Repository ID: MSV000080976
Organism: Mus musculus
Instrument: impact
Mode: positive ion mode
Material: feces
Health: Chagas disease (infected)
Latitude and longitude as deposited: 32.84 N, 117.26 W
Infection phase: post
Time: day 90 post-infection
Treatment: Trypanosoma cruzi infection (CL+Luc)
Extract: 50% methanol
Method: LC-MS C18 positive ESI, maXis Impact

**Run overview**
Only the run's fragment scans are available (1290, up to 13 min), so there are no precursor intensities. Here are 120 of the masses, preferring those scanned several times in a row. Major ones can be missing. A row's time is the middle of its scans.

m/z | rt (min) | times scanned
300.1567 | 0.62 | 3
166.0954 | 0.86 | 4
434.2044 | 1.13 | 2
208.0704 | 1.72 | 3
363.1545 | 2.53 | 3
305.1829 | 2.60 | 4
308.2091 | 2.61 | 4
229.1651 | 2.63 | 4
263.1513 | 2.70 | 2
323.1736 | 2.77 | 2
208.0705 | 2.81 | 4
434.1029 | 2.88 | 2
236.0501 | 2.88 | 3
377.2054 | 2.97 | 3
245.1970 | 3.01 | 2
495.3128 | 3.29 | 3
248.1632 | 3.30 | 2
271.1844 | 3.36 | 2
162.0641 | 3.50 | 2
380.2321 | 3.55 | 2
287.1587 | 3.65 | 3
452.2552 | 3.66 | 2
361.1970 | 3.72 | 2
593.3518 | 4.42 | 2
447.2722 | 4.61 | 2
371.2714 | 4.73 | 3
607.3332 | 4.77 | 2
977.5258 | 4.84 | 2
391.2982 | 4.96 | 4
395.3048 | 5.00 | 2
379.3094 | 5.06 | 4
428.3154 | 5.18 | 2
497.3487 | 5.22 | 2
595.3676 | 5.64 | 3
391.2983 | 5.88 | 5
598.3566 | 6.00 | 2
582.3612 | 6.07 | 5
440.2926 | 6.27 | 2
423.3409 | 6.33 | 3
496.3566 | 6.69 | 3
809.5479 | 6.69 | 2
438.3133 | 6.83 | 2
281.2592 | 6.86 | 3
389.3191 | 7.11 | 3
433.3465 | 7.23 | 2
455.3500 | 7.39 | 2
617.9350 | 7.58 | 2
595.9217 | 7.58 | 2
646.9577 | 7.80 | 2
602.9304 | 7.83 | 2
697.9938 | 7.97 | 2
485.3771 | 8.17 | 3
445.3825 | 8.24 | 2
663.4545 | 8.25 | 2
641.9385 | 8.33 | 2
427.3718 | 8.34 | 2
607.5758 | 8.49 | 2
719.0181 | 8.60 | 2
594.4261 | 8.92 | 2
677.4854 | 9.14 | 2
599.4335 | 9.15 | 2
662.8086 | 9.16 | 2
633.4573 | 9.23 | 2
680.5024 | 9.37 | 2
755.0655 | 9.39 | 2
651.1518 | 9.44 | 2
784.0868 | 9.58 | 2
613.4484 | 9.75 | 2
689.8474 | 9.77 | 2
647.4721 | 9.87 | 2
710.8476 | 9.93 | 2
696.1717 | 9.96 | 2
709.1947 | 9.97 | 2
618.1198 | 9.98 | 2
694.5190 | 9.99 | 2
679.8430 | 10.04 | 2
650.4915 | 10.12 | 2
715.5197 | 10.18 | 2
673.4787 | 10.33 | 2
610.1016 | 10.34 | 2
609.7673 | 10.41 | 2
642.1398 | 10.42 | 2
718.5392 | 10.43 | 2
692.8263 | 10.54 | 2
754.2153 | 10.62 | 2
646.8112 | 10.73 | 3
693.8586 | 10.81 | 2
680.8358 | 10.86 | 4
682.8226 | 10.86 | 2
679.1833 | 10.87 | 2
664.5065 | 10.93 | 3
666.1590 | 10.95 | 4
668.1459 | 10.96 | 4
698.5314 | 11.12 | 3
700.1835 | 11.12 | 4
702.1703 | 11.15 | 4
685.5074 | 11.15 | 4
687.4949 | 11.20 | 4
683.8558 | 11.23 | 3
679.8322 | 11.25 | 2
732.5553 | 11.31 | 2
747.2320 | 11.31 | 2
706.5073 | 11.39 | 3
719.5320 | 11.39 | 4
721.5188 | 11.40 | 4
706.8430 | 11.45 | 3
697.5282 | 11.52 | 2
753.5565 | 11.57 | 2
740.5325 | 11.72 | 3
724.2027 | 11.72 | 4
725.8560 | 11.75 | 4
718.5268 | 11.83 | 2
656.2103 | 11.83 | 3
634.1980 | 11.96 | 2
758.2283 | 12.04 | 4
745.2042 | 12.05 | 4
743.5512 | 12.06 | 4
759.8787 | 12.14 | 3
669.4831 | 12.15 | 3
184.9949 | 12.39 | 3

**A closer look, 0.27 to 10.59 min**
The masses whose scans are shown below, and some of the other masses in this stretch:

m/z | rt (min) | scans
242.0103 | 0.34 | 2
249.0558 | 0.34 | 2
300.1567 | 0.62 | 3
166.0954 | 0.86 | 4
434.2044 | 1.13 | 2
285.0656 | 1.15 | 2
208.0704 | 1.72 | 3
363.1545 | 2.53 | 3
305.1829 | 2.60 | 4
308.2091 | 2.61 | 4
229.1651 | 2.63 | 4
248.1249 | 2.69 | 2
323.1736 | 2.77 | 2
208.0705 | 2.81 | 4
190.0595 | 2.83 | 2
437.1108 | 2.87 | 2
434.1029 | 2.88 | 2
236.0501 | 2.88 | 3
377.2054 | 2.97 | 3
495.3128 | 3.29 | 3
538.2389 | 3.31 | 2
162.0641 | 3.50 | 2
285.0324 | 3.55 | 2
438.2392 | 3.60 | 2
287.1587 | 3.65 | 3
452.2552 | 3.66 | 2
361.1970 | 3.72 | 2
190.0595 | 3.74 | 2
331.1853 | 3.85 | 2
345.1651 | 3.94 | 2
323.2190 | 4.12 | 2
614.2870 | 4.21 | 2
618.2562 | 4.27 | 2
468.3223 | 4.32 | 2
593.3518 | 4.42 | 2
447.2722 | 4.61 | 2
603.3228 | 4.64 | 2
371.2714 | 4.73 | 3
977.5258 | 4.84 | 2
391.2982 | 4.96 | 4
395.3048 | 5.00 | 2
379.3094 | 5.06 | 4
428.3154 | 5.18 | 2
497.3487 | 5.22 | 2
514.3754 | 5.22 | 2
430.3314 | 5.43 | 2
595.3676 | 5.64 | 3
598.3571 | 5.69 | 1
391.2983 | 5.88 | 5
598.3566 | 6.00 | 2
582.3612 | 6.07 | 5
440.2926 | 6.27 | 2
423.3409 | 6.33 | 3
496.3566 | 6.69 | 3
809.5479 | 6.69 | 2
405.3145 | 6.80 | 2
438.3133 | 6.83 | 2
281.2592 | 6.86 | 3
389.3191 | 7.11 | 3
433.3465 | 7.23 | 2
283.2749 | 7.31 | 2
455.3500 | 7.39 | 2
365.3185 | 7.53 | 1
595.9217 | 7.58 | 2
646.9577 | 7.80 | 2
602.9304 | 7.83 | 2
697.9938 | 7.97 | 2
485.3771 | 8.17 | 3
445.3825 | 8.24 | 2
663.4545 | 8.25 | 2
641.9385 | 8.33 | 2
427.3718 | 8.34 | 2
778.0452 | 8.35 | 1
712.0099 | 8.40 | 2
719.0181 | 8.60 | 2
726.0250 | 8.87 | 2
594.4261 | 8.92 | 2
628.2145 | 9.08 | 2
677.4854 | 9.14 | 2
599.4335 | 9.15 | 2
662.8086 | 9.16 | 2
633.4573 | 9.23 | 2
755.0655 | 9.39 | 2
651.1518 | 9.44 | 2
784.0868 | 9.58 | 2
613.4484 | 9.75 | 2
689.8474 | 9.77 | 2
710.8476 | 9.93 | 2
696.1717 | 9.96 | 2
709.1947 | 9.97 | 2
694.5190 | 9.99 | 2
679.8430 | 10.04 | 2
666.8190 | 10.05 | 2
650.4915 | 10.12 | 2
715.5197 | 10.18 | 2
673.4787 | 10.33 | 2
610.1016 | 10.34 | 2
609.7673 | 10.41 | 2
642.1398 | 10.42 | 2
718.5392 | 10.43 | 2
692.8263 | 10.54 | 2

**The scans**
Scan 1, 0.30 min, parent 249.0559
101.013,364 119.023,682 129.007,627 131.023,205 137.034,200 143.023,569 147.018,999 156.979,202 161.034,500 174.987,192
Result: Tentative formulas, best first: C8H13N2O5S+, score 0.13.

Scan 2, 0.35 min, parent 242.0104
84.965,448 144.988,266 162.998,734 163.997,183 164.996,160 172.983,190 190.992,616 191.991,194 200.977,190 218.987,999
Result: Likely inorganic or metal-containing ion.

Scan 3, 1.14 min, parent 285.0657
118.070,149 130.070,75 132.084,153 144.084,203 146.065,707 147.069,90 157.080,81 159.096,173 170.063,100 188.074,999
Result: Tentative composition C11H14N2O5P+. Some main peaks are unassigned, so the spectrum may be mixed.

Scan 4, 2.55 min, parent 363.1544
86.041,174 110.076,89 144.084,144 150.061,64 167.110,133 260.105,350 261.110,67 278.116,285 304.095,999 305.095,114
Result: Tentative composition C16H24N2NaO6+. This ion alone may not settle the call.

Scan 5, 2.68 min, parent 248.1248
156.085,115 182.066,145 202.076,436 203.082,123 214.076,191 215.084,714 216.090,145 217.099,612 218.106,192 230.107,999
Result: Likely metal adduct ion.

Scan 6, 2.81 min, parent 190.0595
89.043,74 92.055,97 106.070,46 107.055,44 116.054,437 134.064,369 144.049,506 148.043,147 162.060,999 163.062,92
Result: Reads as aluminium adduct ion (AlC10H11O2+).

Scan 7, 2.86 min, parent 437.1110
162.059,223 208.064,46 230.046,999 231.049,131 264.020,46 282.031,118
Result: Unknown.

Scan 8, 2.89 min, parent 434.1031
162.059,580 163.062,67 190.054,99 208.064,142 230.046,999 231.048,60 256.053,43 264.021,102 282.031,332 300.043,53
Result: Tentative formulas, best first: C19H20N3O7S+, score 0.36.

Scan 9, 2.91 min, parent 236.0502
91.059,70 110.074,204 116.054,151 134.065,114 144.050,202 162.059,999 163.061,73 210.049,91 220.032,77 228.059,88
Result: Tentative formulas, best first: C8H15NO3PS+, score 0.08.

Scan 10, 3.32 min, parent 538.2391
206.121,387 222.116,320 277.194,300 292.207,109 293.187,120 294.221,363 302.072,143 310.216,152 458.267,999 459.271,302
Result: Tentative formulas, best first: C29H36N3O5S+, score 0.19.

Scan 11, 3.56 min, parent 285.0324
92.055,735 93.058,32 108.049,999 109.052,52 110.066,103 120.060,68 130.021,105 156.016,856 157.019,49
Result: Tentative formulas, best first: C7H14N2O6PS+, score 0.13.

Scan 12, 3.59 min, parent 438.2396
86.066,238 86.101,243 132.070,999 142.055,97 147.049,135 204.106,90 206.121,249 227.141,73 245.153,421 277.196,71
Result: Likely Dicoumaroyl Spermidine, O=C(C=Cc1ccc(O)cc1)NCCCCNCCCNC(=O)C=Cc1ccc(O)cc1 (C25H31N3O4, [M+H]+). A better scan would help confirm this.
Candidates for C25H31N3O4 [M+H]+, with the chance of each:
  Dicoumaroyl Spermidine, O=C(C=Cc1ccc(O)cc1)NCCCCNCCCNC(=O)C=Cc1ccc(O)cc1, p=70%
  O=C1CC(c2ccc(O)cc2)NCCCN(C(=O)C=Cc2ccc(O)cc2)CCCCN1, p=5%
  not listed, p=25%

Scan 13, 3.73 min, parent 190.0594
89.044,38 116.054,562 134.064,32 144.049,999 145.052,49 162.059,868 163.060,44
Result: Reads as aluminium adduct ion (AlC10H11O2+).

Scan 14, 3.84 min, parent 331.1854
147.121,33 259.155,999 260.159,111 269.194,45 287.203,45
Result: Tentative formulas, best first: C19H27N2OS+, score 0.27.

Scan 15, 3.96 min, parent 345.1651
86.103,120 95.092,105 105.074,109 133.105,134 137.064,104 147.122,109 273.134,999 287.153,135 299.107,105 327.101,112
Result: Tentative formulas, best first: C19H25N2O2S+, score 0.10.

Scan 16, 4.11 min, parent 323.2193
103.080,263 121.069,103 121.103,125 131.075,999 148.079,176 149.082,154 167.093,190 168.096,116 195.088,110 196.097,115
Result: Unknown.

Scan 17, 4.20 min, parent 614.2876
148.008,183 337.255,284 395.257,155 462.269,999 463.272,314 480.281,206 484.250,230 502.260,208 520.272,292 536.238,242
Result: Tentative composition C26H49N2O10S2+. The selected precursor is its M+1 isotope peak.

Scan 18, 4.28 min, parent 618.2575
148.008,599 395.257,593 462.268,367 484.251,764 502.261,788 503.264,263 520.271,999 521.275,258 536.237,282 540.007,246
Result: Tentative composition C26H46NNaO10PS+.
Candidates for C26H46NO10PS [M+Na]+, with the chance of each:
  CC(CCC(=O)NCCS(=O)(=O)O)C1CCC2C3C(O)CC4CC(OP(=O)(O)O)CCC4(C)C3CC(O)C12C, p=17%
  not listed, p=83%

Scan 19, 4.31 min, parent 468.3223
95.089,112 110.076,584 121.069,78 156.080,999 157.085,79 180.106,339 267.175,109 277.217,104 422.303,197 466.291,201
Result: Tentative composition C28H42N3O3+. A better scan would help confirm this.

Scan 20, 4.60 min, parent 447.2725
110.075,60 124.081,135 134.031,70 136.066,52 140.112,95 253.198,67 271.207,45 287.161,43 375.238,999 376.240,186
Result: Tentative composition C24H40NaO6+. This ion alone may not settle the call. Some main peaks are unassigned, so the spectrum may be mixed.

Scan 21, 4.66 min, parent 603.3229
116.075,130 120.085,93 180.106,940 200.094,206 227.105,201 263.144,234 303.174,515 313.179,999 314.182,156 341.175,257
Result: C34H43N4O6+; most likely C34H42N4O6 as [M+H]+. No structure assigned. A better scan would help confirm this.

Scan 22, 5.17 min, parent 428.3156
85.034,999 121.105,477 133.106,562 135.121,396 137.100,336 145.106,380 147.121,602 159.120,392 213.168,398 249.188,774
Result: Not annotated.

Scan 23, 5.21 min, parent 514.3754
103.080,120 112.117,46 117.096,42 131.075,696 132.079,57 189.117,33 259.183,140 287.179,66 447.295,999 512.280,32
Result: Tentative composition C28H52NO7+.

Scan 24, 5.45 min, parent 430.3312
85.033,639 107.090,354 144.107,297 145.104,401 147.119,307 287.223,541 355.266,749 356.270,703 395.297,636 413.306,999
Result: Mass differences fit NH3 to 413.306.

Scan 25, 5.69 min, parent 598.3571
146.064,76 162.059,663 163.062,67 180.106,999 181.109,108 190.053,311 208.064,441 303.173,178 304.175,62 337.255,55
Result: Tentative formulas, best first: C28H57NO8PS+, score 0.09.

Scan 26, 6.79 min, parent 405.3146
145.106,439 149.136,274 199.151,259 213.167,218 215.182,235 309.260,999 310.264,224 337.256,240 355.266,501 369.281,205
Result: Tentative composition C27H42NaO+. This ion alone may not settle the call. Some main peaks are unassigned, so the spectrum may be mixed.

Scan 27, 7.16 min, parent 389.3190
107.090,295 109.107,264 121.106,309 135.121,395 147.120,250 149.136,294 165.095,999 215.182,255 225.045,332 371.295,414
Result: Unassigned.

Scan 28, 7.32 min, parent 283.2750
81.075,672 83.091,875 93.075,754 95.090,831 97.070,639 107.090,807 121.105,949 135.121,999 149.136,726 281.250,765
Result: Tentative composition C17H35N2O+. The call may need more than this one scan. Some main peaks are unassigned, so the spectrum may be mixed.

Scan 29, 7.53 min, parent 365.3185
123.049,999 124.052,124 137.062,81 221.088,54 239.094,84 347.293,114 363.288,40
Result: Tentative composition C25H42Na+. This ion alone may not settle the call. Some main peaks are unassigned, so the spectrum may be mixed.

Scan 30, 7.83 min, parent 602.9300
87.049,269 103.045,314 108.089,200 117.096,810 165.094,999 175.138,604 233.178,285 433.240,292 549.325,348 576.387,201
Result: Not annotated.

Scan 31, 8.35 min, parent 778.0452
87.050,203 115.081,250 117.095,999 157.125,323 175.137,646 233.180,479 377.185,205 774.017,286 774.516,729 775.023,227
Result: Not annotated.

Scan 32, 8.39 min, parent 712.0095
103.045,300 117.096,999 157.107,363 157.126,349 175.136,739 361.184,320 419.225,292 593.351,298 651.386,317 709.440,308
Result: Unassigned.

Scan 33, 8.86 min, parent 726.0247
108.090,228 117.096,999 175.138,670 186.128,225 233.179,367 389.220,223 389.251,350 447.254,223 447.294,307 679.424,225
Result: No confident match or formula.

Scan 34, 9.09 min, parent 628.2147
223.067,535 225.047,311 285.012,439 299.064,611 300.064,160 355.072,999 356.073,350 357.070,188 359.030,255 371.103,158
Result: Likely siloxane background ion.

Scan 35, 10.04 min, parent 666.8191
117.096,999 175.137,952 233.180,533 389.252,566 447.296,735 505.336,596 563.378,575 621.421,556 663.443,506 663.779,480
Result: Likely inorganic or metal-containing ion. A better scan would help confirm this.

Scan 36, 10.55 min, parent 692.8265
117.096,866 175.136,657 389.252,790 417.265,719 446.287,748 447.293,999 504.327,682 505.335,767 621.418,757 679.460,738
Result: Likely inorganic or metal-containing ion. A better scan would help confirm this.

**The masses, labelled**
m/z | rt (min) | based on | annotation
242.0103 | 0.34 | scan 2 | probably an inorganic or metal-containing ion
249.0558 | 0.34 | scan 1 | not assigned
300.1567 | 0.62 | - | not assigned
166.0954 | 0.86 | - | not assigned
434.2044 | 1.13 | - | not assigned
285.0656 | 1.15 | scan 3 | tentatively C11H14N2O5P+ (the spectrum may be mixed)
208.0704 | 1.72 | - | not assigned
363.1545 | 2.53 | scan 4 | tentatively C16H24N2NaO6+
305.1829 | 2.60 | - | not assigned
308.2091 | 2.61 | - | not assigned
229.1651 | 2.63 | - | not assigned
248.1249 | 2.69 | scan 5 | probably a metal adduct ion
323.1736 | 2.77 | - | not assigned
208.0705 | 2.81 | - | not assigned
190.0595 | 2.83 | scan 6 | probably an aluminium adduct ion
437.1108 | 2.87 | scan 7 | not assigned
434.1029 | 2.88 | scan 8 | not assigned
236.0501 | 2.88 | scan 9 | not assigned
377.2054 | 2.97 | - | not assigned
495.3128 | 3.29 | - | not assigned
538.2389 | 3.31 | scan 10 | not assigned
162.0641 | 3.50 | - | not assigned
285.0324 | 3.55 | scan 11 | not assigned
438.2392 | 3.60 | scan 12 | likely Dicoumaroyl Spermidine, C25H31N3O4 [M+H]+
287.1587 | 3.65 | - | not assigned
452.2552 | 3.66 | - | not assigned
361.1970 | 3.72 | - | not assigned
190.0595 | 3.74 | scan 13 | probably an aluminium adduct ion
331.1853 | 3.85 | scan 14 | not assigned
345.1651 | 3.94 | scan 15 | not assigned
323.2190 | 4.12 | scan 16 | not assigned
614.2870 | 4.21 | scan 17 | perhaps an isotope peak of C26H49N2O10S2+
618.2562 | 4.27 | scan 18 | tentatively C26H46NNaO10PS+
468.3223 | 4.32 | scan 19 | tentatively C28H42N3O3+
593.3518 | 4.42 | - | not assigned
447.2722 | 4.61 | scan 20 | tentatively C24H40NaO6+ (the spectrum may be mixed)
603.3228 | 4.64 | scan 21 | probably C34H42N4O6 [M+H]+
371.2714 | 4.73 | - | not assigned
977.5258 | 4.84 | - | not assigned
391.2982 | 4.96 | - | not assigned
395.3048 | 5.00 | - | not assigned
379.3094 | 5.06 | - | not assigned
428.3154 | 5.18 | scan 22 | not assigned
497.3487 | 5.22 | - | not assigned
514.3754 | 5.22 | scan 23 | tentatively C28H52NO7+
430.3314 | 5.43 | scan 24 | not assigned
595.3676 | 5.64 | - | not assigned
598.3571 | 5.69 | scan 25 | not assigned
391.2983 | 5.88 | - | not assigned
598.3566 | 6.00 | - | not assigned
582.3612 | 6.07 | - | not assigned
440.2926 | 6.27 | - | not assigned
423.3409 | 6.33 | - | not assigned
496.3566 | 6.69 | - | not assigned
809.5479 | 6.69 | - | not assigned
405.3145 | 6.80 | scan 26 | tentatively C27H42NaO+ (the spectrum may be mixed)
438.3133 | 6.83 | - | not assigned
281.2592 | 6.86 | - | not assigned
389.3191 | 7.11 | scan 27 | not assigned
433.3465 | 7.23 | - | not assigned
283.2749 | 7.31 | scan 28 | tentatively C17H35N2O+ (the spectrum may be mixed)
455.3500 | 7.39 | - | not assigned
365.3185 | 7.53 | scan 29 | tentatively C25H42Na+ (the spectrum may be mixed)
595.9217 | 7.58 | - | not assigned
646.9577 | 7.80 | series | probably an ethoxylated polymer, in a series 44.026 Da apart in neutral mass
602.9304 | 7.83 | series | probably an ethoxylated polymer, in a series 44.026 Da apart in neutral mass
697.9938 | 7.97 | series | probably an ethoxylated polymer, in a series 44.026 Da apart in neutral mass
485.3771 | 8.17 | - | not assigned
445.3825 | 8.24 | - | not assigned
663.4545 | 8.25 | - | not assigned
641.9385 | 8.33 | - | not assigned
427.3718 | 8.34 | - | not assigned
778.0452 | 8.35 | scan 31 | not assigned
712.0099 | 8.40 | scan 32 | not assigned
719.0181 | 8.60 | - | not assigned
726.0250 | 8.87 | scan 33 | not assigned
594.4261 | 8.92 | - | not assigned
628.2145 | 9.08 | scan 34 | probably a siloxane background ion
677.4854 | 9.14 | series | probably an ethoxylated polymer, in a series 44.026 Da apart in neutral mass
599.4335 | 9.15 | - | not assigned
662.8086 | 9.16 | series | probably an ethoxylated polymer, in a series 44.026 Da apart in neutral mass
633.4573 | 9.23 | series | probably an ethoxylated polymer, in a series 44.026 Da apart in neutral mass
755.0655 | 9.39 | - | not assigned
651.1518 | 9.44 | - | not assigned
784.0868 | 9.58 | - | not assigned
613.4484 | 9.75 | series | probably an ethoxylated polymer, in a series 44.026 Da apart in neutral mass
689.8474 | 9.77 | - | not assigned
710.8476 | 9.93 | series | probably an ethoxylated polymer, in a series 44.026 Da apart in neutral mass
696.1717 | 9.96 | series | probably an ethoxylated polymer, in a series 44.026 Da apart in neutral mass
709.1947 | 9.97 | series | probably an ethoxylated polymer, in a series 44.026 Da apart in neutral mass
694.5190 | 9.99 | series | probably an ethoxylated polymer, in a series 44.026 Da apart in neutral mass
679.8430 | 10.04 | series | probably an ethoxylated polymer, in a series 44.026 Da apart in neutral mass
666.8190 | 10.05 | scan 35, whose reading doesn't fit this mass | probably an ethoxylated polymer, in a series 44.026 Da apart in neutral mass
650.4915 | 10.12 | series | probably an ethoxylated polymer, in a series 44.026 Da apart in neutral mass
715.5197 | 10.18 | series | probably an ethoxylated polymer, in a series 44.026 Da apart in neutral mass
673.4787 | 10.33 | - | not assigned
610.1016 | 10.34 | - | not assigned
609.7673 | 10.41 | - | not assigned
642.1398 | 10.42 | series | probably an ethoxylated polymer, in a series 44.026 Da apart in neutral mass
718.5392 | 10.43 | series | probably an ethoxylated polymer, in a series 44.026 Da apart in neutral mass
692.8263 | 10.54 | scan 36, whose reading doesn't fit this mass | not assigned